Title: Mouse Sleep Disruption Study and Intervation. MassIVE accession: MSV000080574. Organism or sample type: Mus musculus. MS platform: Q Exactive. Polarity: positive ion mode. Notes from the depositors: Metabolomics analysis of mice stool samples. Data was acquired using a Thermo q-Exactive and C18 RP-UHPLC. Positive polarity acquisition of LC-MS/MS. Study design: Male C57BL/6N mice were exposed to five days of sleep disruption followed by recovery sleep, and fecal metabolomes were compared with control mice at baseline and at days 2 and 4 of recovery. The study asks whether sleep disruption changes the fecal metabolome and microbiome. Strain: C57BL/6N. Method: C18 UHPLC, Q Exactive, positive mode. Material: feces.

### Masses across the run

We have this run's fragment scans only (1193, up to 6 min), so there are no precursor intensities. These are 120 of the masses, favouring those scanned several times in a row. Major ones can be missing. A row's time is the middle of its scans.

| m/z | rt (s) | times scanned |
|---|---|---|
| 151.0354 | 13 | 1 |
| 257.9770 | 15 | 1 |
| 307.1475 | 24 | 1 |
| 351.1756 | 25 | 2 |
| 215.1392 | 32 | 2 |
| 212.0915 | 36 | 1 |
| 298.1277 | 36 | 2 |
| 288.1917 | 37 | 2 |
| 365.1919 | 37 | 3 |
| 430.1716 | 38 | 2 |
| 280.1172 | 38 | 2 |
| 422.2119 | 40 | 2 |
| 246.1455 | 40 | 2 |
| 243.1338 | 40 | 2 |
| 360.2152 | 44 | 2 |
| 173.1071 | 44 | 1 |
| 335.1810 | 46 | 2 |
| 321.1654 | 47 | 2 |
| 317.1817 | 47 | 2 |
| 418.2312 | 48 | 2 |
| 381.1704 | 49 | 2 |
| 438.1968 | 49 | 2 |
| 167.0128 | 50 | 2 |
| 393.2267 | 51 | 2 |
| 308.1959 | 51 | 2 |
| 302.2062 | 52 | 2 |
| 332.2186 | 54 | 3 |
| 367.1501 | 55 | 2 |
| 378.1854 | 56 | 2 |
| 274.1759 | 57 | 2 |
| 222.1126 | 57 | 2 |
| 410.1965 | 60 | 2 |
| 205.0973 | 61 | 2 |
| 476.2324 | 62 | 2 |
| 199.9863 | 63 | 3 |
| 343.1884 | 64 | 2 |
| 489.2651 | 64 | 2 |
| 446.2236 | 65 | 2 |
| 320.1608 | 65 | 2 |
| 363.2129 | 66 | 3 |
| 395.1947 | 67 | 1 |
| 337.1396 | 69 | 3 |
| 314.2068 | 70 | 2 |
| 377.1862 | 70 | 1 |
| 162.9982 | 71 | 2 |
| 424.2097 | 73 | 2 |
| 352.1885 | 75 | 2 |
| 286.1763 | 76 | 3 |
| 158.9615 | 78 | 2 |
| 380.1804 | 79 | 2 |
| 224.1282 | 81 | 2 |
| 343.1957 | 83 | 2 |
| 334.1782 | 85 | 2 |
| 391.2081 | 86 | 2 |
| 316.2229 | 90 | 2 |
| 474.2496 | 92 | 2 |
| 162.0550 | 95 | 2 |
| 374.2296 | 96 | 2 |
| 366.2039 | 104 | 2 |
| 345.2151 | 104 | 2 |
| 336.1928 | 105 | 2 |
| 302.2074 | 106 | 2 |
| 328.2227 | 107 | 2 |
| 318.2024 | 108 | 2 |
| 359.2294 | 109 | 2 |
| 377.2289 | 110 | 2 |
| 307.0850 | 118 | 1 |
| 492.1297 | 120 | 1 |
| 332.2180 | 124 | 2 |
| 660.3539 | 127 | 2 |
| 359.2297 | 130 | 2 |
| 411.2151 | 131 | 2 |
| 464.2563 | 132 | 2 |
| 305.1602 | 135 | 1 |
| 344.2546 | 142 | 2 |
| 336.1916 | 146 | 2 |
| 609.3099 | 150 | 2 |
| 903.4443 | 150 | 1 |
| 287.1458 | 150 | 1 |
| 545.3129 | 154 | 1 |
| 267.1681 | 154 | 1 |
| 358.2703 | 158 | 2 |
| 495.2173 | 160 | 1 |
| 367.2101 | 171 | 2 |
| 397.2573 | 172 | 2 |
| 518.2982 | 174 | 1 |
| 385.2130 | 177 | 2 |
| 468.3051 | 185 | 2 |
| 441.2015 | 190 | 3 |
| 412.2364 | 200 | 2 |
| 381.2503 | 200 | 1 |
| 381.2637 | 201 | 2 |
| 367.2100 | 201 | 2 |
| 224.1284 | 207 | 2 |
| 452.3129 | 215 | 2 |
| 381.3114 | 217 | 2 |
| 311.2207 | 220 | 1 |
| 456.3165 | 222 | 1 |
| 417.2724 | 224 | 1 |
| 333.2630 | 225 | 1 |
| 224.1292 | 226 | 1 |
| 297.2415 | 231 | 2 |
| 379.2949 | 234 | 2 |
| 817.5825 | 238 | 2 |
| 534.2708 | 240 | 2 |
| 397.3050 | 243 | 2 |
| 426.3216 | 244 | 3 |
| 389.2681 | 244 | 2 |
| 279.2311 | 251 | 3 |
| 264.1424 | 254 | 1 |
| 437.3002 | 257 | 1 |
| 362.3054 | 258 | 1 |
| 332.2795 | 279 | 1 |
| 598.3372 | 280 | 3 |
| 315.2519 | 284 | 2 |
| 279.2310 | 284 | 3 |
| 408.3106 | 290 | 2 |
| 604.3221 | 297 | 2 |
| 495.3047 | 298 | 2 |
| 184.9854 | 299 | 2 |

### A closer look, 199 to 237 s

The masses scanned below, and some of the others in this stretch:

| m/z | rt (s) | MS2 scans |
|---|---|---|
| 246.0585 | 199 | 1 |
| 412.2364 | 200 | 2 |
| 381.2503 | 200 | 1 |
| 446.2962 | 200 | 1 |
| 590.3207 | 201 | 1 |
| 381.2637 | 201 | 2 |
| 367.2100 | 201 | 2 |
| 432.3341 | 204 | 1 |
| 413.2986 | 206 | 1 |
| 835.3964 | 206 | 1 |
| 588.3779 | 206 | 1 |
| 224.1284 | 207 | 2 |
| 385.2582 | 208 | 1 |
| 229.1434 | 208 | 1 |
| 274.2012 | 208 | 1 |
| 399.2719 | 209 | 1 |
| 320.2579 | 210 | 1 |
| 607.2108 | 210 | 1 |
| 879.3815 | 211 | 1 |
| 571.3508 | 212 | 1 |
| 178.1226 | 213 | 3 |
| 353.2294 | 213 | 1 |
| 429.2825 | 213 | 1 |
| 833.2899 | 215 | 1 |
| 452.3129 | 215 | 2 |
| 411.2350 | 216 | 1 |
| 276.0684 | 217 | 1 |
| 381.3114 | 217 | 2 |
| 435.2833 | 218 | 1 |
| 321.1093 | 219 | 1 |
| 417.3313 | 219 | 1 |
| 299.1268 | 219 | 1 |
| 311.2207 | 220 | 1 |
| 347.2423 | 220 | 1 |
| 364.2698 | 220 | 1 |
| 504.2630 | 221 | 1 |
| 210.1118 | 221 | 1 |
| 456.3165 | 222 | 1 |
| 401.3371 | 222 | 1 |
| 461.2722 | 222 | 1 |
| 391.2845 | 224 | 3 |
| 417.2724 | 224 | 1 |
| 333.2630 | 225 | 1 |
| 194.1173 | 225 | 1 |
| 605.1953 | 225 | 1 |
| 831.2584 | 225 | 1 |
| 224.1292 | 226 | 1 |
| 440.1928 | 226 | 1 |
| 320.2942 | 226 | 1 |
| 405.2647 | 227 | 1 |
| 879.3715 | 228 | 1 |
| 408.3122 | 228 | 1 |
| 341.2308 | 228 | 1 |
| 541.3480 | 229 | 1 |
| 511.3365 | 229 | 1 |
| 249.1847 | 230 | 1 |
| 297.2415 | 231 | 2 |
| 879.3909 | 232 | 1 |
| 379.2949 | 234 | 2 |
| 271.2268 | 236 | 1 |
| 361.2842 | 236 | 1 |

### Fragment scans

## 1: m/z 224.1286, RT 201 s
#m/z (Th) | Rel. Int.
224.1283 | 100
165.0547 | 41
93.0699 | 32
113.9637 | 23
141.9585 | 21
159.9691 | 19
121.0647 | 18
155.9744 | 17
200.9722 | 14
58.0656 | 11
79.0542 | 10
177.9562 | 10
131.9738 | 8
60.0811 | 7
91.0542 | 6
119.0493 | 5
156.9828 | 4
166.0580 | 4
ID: Ion formula C12H18NO3+; adduct and structure open. Confidence 1.00.
Annotated peaks: 58.0656 C3H8N+; 60.0811 C3H10N+; 79.0542 C6H7+; 91.0542 C7H7+; 93.0699 C7H9+; 119.0493 C8H7O+; 121.0647 C8H9O+; 165.0547 C9H9O3+ (C3H9N lost); 224.1283 C12H18NO3+ precursor

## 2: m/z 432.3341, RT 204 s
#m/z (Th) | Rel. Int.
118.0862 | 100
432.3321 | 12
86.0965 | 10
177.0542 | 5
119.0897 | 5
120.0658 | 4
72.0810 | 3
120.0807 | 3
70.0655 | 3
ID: Tentative formulas, best first: C23H46NO6+, score 0.25. Fragments with one fitting formula: 118.0862 C5H12NO2+, 86.0965 C5H12N+.

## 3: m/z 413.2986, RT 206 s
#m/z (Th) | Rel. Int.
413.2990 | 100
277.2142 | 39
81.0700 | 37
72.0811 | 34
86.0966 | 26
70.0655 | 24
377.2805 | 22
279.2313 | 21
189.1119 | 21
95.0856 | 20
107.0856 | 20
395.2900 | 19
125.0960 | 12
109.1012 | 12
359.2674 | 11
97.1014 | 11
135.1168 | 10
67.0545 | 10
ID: Tentative composition C22H41N2O5+. This ion alone may not settle the call. Confidence 0.52.
Annotated peaks: 67.0545 C5H7+; 70.0655 C4H8N+; 72.0811 C4H10N+; 81.0700 C6H9+; 86.0966 C5H12N+; 95.0856 C7H11+; 97.1014 C7H13+; 107.0856 C8H11+; 109.1012 C8H13+; 125.0960 C8H13O+; 135.1168 C10H15+; 189.1119 C9H17O4+; 279.2313 C18H31O2+; 359.2674 C22H35N2O2+ (3 H2O lost); 377.2805 C22H37N2O3+ (2 H2O lost); 395.2900 C22H39N2O4+ (H2O lost); 413.2990 C22H41N2O5+ precursor

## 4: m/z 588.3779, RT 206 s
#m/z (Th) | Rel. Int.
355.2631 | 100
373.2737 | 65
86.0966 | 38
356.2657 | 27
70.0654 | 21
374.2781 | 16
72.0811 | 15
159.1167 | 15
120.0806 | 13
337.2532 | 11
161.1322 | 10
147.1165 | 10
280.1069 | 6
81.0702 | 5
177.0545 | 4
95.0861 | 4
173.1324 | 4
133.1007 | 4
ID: Ion formula C30H54NO10+; adduct and structure open. Much of the strong signal is not assigned to this ion.

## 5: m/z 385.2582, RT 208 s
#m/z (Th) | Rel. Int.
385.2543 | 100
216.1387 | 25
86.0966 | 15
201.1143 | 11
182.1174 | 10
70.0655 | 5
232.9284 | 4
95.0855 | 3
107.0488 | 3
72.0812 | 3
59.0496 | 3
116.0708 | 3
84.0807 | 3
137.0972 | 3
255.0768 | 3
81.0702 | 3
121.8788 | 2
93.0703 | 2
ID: Tentative formulas, best first: C22H33N4O2+, score 0.26. Fragments with one fitting formula: 137.0972 C9H13O+, 116.0708 C5H10NO2+, 95.0855 C7H11+, 93.0703 C7H9+, 86.0966 C5H12N+, 84.0807 C5H10N+, 81.0702 C6H9+, 72.0812 C4H10N+, 70.0655 C4H8N+, 59.0496 C3H7O+.

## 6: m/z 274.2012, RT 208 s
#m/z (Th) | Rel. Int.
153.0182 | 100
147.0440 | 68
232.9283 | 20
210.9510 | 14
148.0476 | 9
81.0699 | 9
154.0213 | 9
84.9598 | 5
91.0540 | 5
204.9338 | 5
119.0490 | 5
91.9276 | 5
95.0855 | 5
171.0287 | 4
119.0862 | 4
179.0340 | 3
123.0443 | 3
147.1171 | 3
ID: Ion formula C14H28NO4+; adduct and structure open. A better scan would help confirm this.

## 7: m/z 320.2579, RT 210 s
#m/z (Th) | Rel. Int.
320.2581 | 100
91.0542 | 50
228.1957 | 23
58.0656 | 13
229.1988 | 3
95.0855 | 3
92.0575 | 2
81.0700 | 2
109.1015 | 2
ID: C20H34NO2+; most likely C20H34NO2 as [M]+. No structure assigned. Confidence 0.93. Likely class: Benzene and substituted derivatives.
Annotated peaks: 58.0656 C3H8N+; 81.0700 C6H9+; 91.0542 C7H7+; 95.0855 C7H11+; 228.1957 C13H26NO2+ (C7H8 lost); 320.2581 C20H34NO2+ precursor
Candidates for C20H34NO2 [M]+, with the chance of each: C[N+](C)(CCCCCCCCCCC(=O)O)Cc1ccccc1 (in silico): 0.17; other: 0.83

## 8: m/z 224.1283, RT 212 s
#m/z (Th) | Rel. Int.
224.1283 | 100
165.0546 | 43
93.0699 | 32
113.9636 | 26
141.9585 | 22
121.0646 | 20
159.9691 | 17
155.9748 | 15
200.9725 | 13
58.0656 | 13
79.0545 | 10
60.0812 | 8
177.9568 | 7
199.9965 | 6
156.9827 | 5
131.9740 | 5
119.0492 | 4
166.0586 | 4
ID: Ion formula C12H18NO3+; adduct and structure open. Confidence 1.00.
Annotated peaks: 58.0656 C3H8N+; 60.0812 C3H10N+; 79.0545 C6H7+; 93.0699 C7H9+; 119.0492 C8H7O+; 121.0646 C8H9O+; 165.0546 C9H9O3+ (C3H9N lost); 224.1283 C12H18NO3+ precursor

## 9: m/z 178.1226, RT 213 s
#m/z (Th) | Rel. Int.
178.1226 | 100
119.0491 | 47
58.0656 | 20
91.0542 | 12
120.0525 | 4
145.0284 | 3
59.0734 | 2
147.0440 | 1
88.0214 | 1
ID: Ion formula C11H16NO+; adduct and structure open. Confidence 1.00. Likely class: Benzene and substituted derivatives.
Annotated peaks: 58.0656 C3H8N+; 91.0542 C7H7+ (C4H9NO lost); 119.0491 C8H7O+ (C3H9N lost); 178.1226 C11H16NO+ precursor
Candidates for C11H16NO [M]+, with the chance of each: (3-formylphenyl)methyl-trimethylazanium, C[N+](C)(C)Cc1cccc(C=O)c1: 0.34; (2-formylphenyl)methyl-trimethylazanium, C[N+](C)(C)Cc1ccccc1C=O: 0.27; trimethyl(phenacyl)azanium, C[N+](C)(C)CC(=O)c1ccccc1: 0.16; (4-formylphenyl)methyl-trimethylazanium, C[N+](C)(C)Cc1ccc(C=O)cc1: 0.04; other: 0.19

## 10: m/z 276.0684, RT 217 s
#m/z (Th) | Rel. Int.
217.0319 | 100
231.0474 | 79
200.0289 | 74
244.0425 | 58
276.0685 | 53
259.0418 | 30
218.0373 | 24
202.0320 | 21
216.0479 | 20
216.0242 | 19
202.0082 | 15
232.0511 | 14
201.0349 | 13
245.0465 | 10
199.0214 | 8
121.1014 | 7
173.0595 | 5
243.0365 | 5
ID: Ion formula C14H14NO3S+; adduct and structure open. Confidence 0.90.
Annotated peaks: 173.0595 C11H9O2+; 199.0214 C12H7OS+ (C2H7NO2 lost); 200.0289 C12H8OS+•; 202.0082 C11H6O2S+•; 216.0242 C12H8O2S+•; 216.0479 C12H10NOS+ (C2H4O2 lost); 217.0319 C12H9O2S+ (C2H5NO lost); 231.0474 C13H11O2S+ (CH3NO lost); 244.0425 C13H10NO2S+ (CH4O lost); 259.0418 C14H11O3S+ (NH3 lost); 276.0685 C14H14NO3S+ precursor

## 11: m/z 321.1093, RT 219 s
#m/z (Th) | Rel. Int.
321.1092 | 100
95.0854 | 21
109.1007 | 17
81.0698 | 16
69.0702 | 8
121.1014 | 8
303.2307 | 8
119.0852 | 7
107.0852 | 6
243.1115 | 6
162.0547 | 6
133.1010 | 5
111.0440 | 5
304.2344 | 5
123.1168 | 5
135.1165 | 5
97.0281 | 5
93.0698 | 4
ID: Tentative composition C18H18NaO4+. Confidence 0.82.
Annotated peaks: 69.0702 C5H9+; 81.0698 C6H9+; 93.0698 C7H9+; 95.0854 C7H11+; 97.0281 C5H5O2+; 107.0852 C8H11+; 109.1007 C8H13+; 111.0440 C6H7O2+; 119.0852 C9H11+; 121.1014 C9H13+; 133.1010 C10H13+; 135.1165 C10H15+; 321.1092 C18H18NaO4+ precursor

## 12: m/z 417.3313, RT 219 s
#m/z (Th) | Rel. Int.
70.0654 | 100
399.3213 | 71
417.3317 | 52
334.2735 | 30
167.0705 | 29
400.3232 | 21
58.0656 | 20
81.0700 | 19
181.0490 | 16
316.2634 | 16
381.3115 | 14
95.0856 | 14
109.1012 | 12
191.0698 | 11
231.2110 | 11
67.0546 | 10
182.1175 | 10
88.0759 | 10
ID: Formula only (level 4): C22H44N2O5, [M+H]+.
Annotated peaks: 58.0656 C3H8N+; 67.0546 C5H7+; 70.0654 C4H8N+; 81.0700 C6H9+; 88.0759 C4H10NO+; 95.0856 C7H11+; 109.1012 C8H13+; 167.0705 C9H11O3+; 181.0490 C9H9O4+; 182.1175 C10H16NO2+; 191.0698 C11H11O3+; 316.2634 C21H34NO+; 334.2735 C21H36NO2+; 381.3115 C22H41N2O3+ (2 H2O lost); 399.3213 C22H43N2O4+ (H2O lost); 417.3317 C22H45N2O5+ precursor

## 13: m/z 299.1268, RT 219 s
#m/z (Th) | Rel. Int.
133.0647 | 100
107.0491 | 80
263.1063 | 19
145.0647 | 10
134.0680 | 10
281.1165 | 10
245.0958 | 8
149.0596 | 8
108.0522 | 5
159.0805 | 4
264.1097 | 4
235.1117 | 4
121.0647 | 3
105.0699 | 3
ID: Level 2: Enterolactone | C18H18O4 | [M+H]+ | O=C1OCC(Cc2cccc(O)c2)C1Cc1cccc(O)c1. Belongs to Lignans, neolignans and related compounds / Furanoid lignans.
Annotated peaks: 105.0699 C8H9+; 107.0491 C7H7O+; 121.0647 C8H9O+; 133.0647 C9H9O+; 145.0647 C10H9O+; 149.0596 C9H9O2+; 159.0805 C11H11O+; 235.1117 C17H15O+ (CH2O2 + H2O lost); 245.0958 C18H13O+ (3 H2O lost); 263.1063 C18H15O2+ (2 H2O lost); 281.1165 C18H17O3+ (H2O lost)

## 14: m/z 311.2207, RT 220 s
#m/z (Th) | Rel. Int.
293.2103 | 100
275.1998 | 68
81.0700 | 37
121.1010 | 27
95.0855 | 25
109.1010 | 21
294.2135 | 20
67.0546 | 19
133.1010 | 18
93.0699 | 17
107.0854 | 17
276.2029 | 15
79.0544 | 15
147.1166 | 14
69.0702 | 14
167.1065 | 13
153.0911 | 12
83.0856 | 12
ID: Ion formula C18H31O4+; adduct and structure open. Confidence 1.00.
Annotated peaks: 67.0546 C5H7+; 69.0702 C5H9+; 79.0544 C6H7+; 81.0700 C6H9+; 83.0856 C6H11+; 93.0699 C7H9+; 95.0855 C7H11+; 107.0854 C8H11+; 109.1010 C8H13+; 121.1010 C9H13+; 133.1010 C10H13+; 147.1166 C11H15+; 153.0911 C9H13O2+; 167.1065 C10H15O2+; 275.1998 C18H27O2+ (2 H2O lost); 293.2103 C18H29O3+ (H2O lost)

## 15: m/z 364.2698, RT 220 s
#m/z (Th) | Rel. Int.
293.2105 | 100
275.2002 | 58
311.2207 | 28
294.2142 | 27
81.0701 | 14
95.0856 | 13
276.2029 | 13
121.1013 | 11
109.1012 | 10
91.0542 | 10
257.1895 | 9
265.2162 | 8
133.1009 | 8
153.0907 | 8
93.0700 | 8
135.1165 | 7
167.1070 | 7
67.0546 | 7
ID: C18H38NO6+; most likely C18H34O6 as [M+NH4]+. No structure assigned. Confidence 0.97. Likely class: Fatty Acyls.
Annotated peaks: 67.0546 C5H7+; 81.0701 C6H9+; 91.0542 C7H7+; 93.0700 C7H9+; 95.0856 C7H11+; 109.1012 C8H13+; 121.1013 C9H13+; 133.1009 C10H13+; 135.1165 C10H15+; 153.0907 C9H13O2+; 167.1070 C10H15O2+; 265.2162 C17H29O2+; 275.2002 C18H27O2+; 293.2105 C18H29O3+; 311.2207 C18H31O4+ (2 H2O + NH3 lost)
Candidates for C18H34O6 [M+NH4]+, with the chance of each: Phloionic acid, O=C(O)CCCCCCCC(O)C(O)CCCCCCCC(=O)O: 0.46; other: 0.54

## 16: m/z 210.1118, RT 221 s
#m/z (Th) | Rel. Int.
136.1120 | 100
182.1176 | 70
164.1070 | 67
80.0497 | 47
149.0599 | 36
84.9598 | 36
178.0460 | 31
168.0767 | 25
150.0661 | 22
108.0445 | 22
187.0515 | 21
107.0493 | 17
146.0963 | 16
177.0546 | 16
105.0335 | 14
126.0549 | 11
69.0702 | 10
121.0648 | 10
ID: C11H16NO3+; most likely C11H15NO3 as [M+H]+. No structure assigned. Confidence 0.99.
Annotated peaks: 69.0702 C5H9+; 80.0497 C5H6N+; 105.0335 C7H5O+; 107.0493 C7H7O+; 108.0445 C6H6NO+; 121.0648 C8H9O+ (C3H7NO2 lost); 126.0549 C6H8NO2+ (C5H8O lost); 136.1120 C9H14N+ (C2H2O3 lost); 146.0963 C10H12N+ (CH2O2 + H2O lost); 149.0599 C9H9O2+ (C2H7NO lost); 164.1070 C10H14NO+ (CH2O2 lost); 182.1176 C10H16NO2+ (CO lost)
Candidates for C11H15NO3 [M+H]+, with the chance of each: 2-(2-formylpyrrol-1-yl)-4-methylpentanoic acid, CC(C)CC(C(=O)O)n1cccc1C=O: 0.44; 2-(2-formylpyrrol-1-yl)-3-methylpentanoic acid, CCC(C)C(C(=O)O)n1cccc1C=O: 0.10; 6-(5-formyl-1H-pyrrol-2-yl)hexanoic acid, O=Cc1ccc(CCCCCC(=O)O)[nH]1: 0.05; CCCCC(C(=O)O)n1cccc1C=O (in silico): 0.03; other: 0.38

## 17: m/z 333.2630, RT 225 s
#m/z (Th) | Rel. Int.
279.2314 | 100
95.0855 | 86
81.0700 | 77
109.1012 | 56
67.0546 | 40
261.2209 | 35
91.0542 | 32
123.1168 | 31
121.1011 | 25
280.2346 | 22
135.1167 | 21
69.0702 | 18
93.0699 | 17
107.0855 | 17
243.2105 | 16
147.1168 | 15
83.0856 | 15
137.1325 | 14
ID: C18H37O5+; most likely C18H36O5 as [M+H]+. No structure assigned. Confidence 0.96. Likely class: Fatty Acyls.
Annotated peaks: 67.0546 C5H7+; 69.0702 C5H9+; 81.0700 C6H9+; 83.0856 C6H11+; 91.0542 C7H7+; 93.0699 C7H9+; 95.0855 C7H11+; 107.0855 C8H11+; 109.1012 C8H13+; 121.1011 C9H13+; 123.1168 C9H15+; 135.1167 C10H15+; 137.1325 C10H17+; 147.1168 C11H15+; 243.2105 C18H27+; 261.2209 C18H29O+; 279.2314 C18H31O2+ (3 H2O lost)
Candidates for C18H36O5 [M+H]+, with the chance of each: CCCCCC(O)C(O)CC(O)CCCCCCCCC(=O)O (in silico): 0.05; 9,10,13-trihydroxystearic acid, CCCCCC(O)CCC(O)C(O)CCCCCCCC(=O)O: 0.04; 9,12,13-trihydroxyoctadecanoic acid, CCCCCC(O)C(O)CCC(O)CCCCCCCC(=O)O (in silico): 0.03; other: 0.88

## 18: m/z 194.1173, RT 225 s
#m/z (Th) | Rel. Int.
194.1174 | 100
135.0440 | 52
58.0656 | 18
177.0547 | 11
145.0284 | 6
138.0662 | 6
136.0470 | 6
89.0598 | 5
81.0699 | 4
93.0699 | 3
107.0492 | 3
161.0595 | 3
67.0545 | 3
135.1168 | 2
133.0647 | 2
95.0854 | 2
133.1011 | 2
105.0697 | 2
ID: Ion formula C11H16NO2+; adduct and structure open. Confidence 1.00.
Annotated peaks: 58.0656 C3H8N+; 67.0545 C5H7+; 81.0699 C6H9+; 93.0699 C7H9+; 95.0854 C7H11+ (C4H5NO2 lost); 107.0492 C7H7O+ (C4H9NO lost); 133.0647 C9H9O+ (C2H7NO lost); 133.1011 C10H13+ (CH3NO2 lost); 135.0440 C8H7O2+ (C3H9N lost); 135.1168 C10H15+ (CHNO2 lost); 194.1174 C11H16NO2+ precursor
Candidates for C11H16NO2 [M]+, with the chance of each: (4-carboxyphenyl)methyl-trimethylazanium, C[N+](C)(C)Cc1ccc(C(=O)O)cc1: 0.15; other: 0.85

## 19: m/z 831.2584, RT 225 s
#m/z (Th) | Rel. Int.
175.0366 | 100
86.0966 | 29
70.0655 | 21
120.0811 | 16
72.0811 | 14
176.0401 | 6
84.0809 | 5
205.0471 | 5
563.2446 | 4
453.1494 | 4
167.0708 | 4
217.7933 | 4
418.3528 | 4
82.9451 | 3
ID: Fragments with one fitting formula: 120.0811 C8H10N+, 86.0966 C5H12N+, 72.0811 C4H10N+, 70.0655 C4H8N+.

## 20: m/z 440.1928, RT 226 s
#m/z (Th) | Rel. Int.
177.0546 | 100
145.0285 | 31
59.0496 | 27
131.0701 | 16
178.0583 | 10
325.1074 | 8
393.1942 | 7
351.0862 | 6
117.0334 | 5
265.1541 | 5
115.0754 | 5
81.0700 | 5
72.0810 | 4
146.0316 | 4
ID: Fragments with one fitting formula: 59.0496 C3H7O+.

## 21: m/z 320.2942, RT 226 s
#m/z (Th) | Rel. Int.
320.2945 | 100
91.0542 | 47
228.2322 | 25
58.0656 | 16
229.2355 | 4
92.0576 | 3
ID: C21H38NO+; most likely C21H38NO as [M]+. No structure assigned. Confidence 0.95. Likely class: Benzene and substituted derivatives.
Annotated peaks: 58.0656 C3H8N+; 91.0542 C7H7+; 228.2322 C14H30NO+ (C7H8 lost); 320.2945 C21H38NO+ precursor
Candidates for C21H38NO [M]+, with the chance of each: benzyl-(12-hydroxydodecyl)-dimethylazanium, C[N+](C)(CCCCCCCCCCCCO)Cc1ccccc1: 0.48; benzyl-(2-hydroxydodecyl)-dimethylazanium, CCCCCCCCCCC(O)C[N+](C)(C)Cc1ccccc1: 0.12; benzyl-(11-hydroxydodecyl)-dimethylazanium, CC(O)CCCCCCCCCC[N+](C)(C)Cc1ccccc1: 0.10; other: 0.30

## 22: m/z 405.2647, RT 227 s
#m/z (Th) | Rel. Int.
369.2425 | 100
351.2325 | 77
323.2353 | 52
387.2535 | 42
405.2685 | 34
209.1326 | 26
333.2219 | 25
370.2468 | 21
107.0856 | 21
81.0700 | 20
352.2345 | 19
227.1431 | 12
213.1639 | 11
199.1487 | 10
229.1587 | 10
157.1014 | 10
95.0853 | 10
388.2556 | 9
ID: C24H37O5+; most likely C24H36O5 as [M+H]+. No structure assigned. Confidence 0.89. Likely class: Steroids and steroid derivatives.
Annotated peaks: 81.0700 C6H9+; 95.0853 C7H11+; 107.0856 C8H11+; 157.1014 C12H13+; 199.1487 C15H19+; 209.1326 C16H17+; 213.1639 C16H21+; 227.1431 C16H19O+; 229.1587 C16H21O+; 323.2353 C23H31O+; 333.2219 C24H29O+; 351.2325 C24H31O2+ (3 H2O lost); 369.2425 C24H33O3+ (2 H2O lost); 387.2535 C24H35O4+ (H2O lost)
Candidates for C24H36O5 [M+H]+, with the chance of each: 7beta-hydroxy-3,12-dioxo-5beta-cholan-24-oate, CC(CCC(=O)O)C1CCC2C3C(O)CC4CC(=O)CCC4(C)C3CC(=O)C12C: 0.10; other: 0.90

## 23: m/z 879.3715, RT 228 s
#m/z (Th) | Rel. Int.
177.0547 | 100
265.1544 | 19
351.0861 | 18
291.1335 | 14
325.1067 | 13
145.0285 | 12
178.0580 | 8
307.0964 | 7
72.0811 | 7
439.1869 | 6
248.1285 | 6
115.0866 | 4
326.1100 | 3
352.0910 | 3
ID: Tentative composition C48H55N4O12+. Confidence 0.89.
Annotated peaks: 72.0811 C4H10N+; 145.0285 C9H5O2+; 177.0547 C10H9O3+; 248.1285 C14H18NO3+; 265.1544 C14H21N2O3+; 291.1335 C15H19N2O4+; 439.1869 C24H27N2O6+

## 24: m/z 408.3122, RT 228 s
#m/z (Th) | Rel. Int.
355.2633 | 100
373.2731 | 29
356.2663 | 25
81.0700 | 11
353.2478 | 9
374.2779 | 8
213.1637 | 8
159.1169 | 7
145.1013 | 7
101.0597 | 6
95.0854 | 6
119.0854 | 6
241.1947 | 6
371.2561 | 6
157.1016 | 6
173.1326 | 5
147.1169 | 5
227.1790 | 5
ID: Tentatively 7alpha-hydroxy-3-oxo-5beta-cholan-24-oate, CC(CCC(=O)O)C1CCC2C3C(O)CC4CC(=O)CCC4(C)C3CCC12C or a related isomer (C24H38O4, [M+NH4]+). Confidence 0.67. Likely class: Steroids and steroid derivatives.
Annotated peaks: 81.0700 C6H9+; 95.0854 C7H11+; 101.0597 C5H9O2+; 119.0854 C9H11+; 145.1013 C11H13+; 147.1169 C11H15+; 157.1016 C12H13+; 159.1169 C12H15+; 173.1326 C13H17+; 213.1637 C16H21+; 355.2633 C24H35O2+ (2 H2O + NH3 lost); 373.2731 C24H37O3+ (H2O + NH3 lost)

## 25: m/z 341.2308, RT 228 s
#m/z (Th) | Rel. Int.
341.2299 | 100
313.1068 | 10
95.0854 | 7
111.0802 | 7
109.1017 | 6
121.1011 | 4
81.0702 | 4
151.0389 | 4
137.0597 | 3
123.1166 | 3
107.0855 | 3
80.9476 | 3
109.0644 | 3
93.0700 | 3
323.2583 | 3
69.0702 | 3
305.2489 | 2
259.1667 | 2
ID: Ion formula C19H33O5+; adduct and structure open. A better scan would help confirm this. Confidence 0.95.
Annotated peaks: 69.0702 C5H9+; 81.0702 C6H9+; 93.0700 C7H9+; 95.0854 C7H11+; 107.0855 C8H11+; 109.0644 C7H9O+; 109.1017 C8H13+; 111.0802 C7H11O+; 121.1011 C9H13+; 123.1166 C9H15+; 137.0597 C8H9O2+; 151.0389 C8H7O3+; 341.2299 C19H33O5+ precursor

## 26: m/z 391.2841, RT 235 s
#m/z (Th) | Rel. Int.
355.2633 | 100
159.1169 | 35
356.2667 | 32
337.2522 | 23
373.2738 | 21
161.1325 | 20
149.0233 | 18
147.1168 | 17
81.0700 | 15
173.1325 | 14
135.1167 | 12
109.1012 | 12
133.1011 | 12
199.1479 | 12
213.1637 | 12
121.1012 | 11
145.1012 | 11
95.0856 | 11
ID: Comes out with scan 24, and together they fit one molecule, C24H38O4, as [M+NH4]+ there and [M+H]+ here. That would make the ion C24H39O4+.
Annotated peaks: 81.0700 C6H9+; 95.0856 C7H11+; 109.1012 C8H13+; 121.1012 C9H13+; 133.1011 C10H13+; 135.1167 C10H15+; 145.1012 C11H13+; 147.1168 C11H15+; 149.0233 C8H5O3+; 159.1169 C12H15+; 161.1325 C12H17+; 173.1325 C13H17+; 199.1479 C15H19+; 213.1637 C16H21+; 337.2522 C24H33O+ (3 H2O lost); 355.2633 C24H35O2+ (2 H2O lost); 373.2738 C24H37O3+ (H2O lost)
Candidates for C24H38O4 [M+H]+, with the chance of each: 3beta,6beta-Dihydroxychol-4-en-24-oic Acid, CC(CCC(=O)O)C1CCC2C3CC(O)C4=CC(O)CCC4(C)C3CCC12C: 0.06; 3beta,7beta-Dihydroxychol-5-en-24-oic Acid, CC(CCC(=O)O)C1CCC2C3C(O)C=C4CC(O)CCC4(C)C3CCC12C: 0.06; other: 0.88

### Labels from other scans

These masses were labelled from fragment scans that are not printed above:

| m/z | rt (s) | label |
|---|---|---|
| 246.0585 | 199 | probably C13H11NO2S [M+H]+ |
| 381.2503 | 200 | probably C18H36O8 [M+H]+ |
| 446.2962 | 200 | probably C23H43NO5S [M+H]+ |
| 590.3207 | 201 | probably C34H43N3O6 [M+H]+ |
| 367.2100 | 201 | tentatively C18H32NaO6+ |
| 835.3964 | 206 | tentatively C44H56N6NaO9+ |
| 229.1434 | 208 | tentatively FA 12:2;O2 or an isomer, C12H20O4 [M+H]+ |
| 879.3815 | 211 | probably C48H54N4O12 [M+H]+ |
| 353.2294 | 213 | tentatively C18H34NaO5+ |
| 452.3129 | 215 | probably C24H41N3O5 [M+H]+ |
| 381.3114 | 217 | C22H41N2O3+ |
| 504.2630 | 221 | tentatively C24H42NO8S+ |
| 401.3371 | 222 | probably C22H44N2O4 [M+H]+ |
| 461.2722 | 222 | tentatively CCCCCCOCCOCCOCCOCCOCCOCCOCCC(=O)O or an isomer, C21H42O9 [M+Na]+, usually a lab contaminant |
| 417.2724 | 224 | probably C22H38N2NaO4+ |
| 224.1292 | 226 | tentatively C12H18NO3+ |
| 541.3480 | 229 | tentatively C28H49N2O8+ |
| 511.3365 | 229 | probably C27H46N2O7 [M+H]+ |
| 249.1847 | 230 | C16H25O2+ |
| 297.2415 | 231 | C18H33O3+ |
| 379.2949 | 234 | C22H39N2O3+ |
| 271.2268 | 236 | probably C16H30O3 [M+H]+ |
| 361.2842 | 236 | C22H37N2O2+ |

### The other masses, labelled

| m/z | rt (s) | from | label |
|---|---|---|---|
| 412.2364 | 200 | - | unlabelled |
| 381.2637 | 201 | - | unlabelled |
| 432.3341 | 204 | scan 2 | unlabelled |
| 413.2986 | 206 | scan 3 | tentatively C22H41N2O5+ |
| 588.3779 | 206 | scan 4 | probably C30H54NO10+ (the spectrum may be mixed) |
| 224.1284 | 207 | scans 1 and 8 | C12H18NO3+ |
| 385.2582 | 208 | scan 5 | unlabelled |
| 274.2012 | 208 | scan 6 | probably C14H28NO4+ |
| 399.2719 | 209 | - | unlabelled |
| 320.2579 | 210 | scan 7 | probably C20H34NO2 [M]+ |
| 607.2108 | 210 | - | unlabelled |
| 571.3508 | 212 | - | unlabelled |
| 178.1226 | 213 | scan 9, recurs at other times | C11H16NO+ (perhaps background, or a peak's tail) |
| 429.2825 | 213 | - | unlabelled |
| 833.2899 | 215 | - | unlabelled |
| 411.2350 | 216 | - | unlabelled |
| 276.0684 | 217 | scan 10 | C14H14NO3S+ |
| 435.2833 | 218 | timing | probably [M+H-NH3]+ of the molecule that gives 452.3129 (C24H41N3O5) |
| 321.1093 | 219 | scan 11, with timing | probably [M+Na]+ of the molecule that gives 299.1268 (putatively Enterolactone) |
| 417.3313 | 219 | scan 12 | probably C22H44N2O5 [M+H]+ |
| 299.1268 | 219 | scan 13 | putatively Enterolactone, C18H18O4 [M+H]+ |
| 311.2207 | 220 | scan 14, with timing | probably [M+H-2H2O]+ of the molecule that gives 364.2698 (C18H34O6) |
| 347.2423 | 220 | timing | probably [M+H]+ of the molecule that gives 364.2698 (C18H34O6) |
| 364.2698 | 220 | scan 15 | probably C18H34O6 [M+NH4]+ |
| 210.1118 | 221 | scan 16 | probably C11H15NO3 [M+H]+ |
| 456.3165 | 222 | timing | probably [M+NH4]+ of the molecule that gives 461.2722 (tentatively CCCCCCOCCOCCOCCOCCOCCOCCOCCC(=O)O or an isomer), usually a lab contaminant |
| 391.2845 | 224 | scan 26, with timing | probably [M+H]+ of the molecule that gives 408.3122 (tentatively 7alpha-hydroxy-3-oxo-5beta-cholan-24-oate or an isomer) |
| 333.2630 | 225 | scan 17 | probably C18H36O5 [M+H]+ |
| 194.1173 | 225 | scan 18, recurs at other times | C11H16NO2+ (perhaps background, or a peak's tail) |
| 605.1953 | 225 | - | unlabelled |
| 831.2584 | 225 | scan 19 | unlabelled |
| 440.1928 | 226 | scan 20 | unlabelled |
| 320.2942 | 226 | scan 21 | probably C21H38NO [M]+ |
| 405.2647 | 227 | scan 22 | probably C24H36O5 [M+H]+ |
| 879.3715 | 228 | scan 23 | tentatively C48H55N4O12+ |
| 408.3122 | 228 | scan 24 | tentatively 7alpha-hydroxy-3-oxo-5beta-cholan-24-oate or an isomer, C24H38O4 [M+NH4]+ |
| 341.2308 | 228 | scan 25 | probably C19H33O5+ |
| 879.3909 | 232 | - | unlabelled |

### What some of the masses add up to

- At 215 s, 2 masses probably come from one molecule, C24H41N3O5: 452.3129 [M+H]+ and 435.2833 [M+H-NH3]+.
- At 219 s, 2 masses probably come from one molecule, putatively Enterolactone (C18H18O4): 299.1268 [M+H]+ and 321.1093 [M+Na]+.
- At 220 s, 3 masses probably come from one molecule, C18H34O6: 364.2698 [M+NH4]+, 347.2423 [M+H]+ and 311.2207 [M+H-2H2O]+.
- At 222 s, 2 masses probably come from one molecule, tentatively CCCCCCOCCOCCOCCOCCOCCOCCOCCC(=O)O or an isomer (C21H42O9), usually a lab contaminant: 461.2722 [M+Na]+ and 456.3165 [M+NH4]+.
- At 228 s, 2 masses probably come from one molecule, tentatively 7alpha-hydroxy-3-oxo-5beta-cholan-24-oate or an isomer (C24H38O4): 408.3122 [M+NH4]+ and 391.2845 [M+H]+.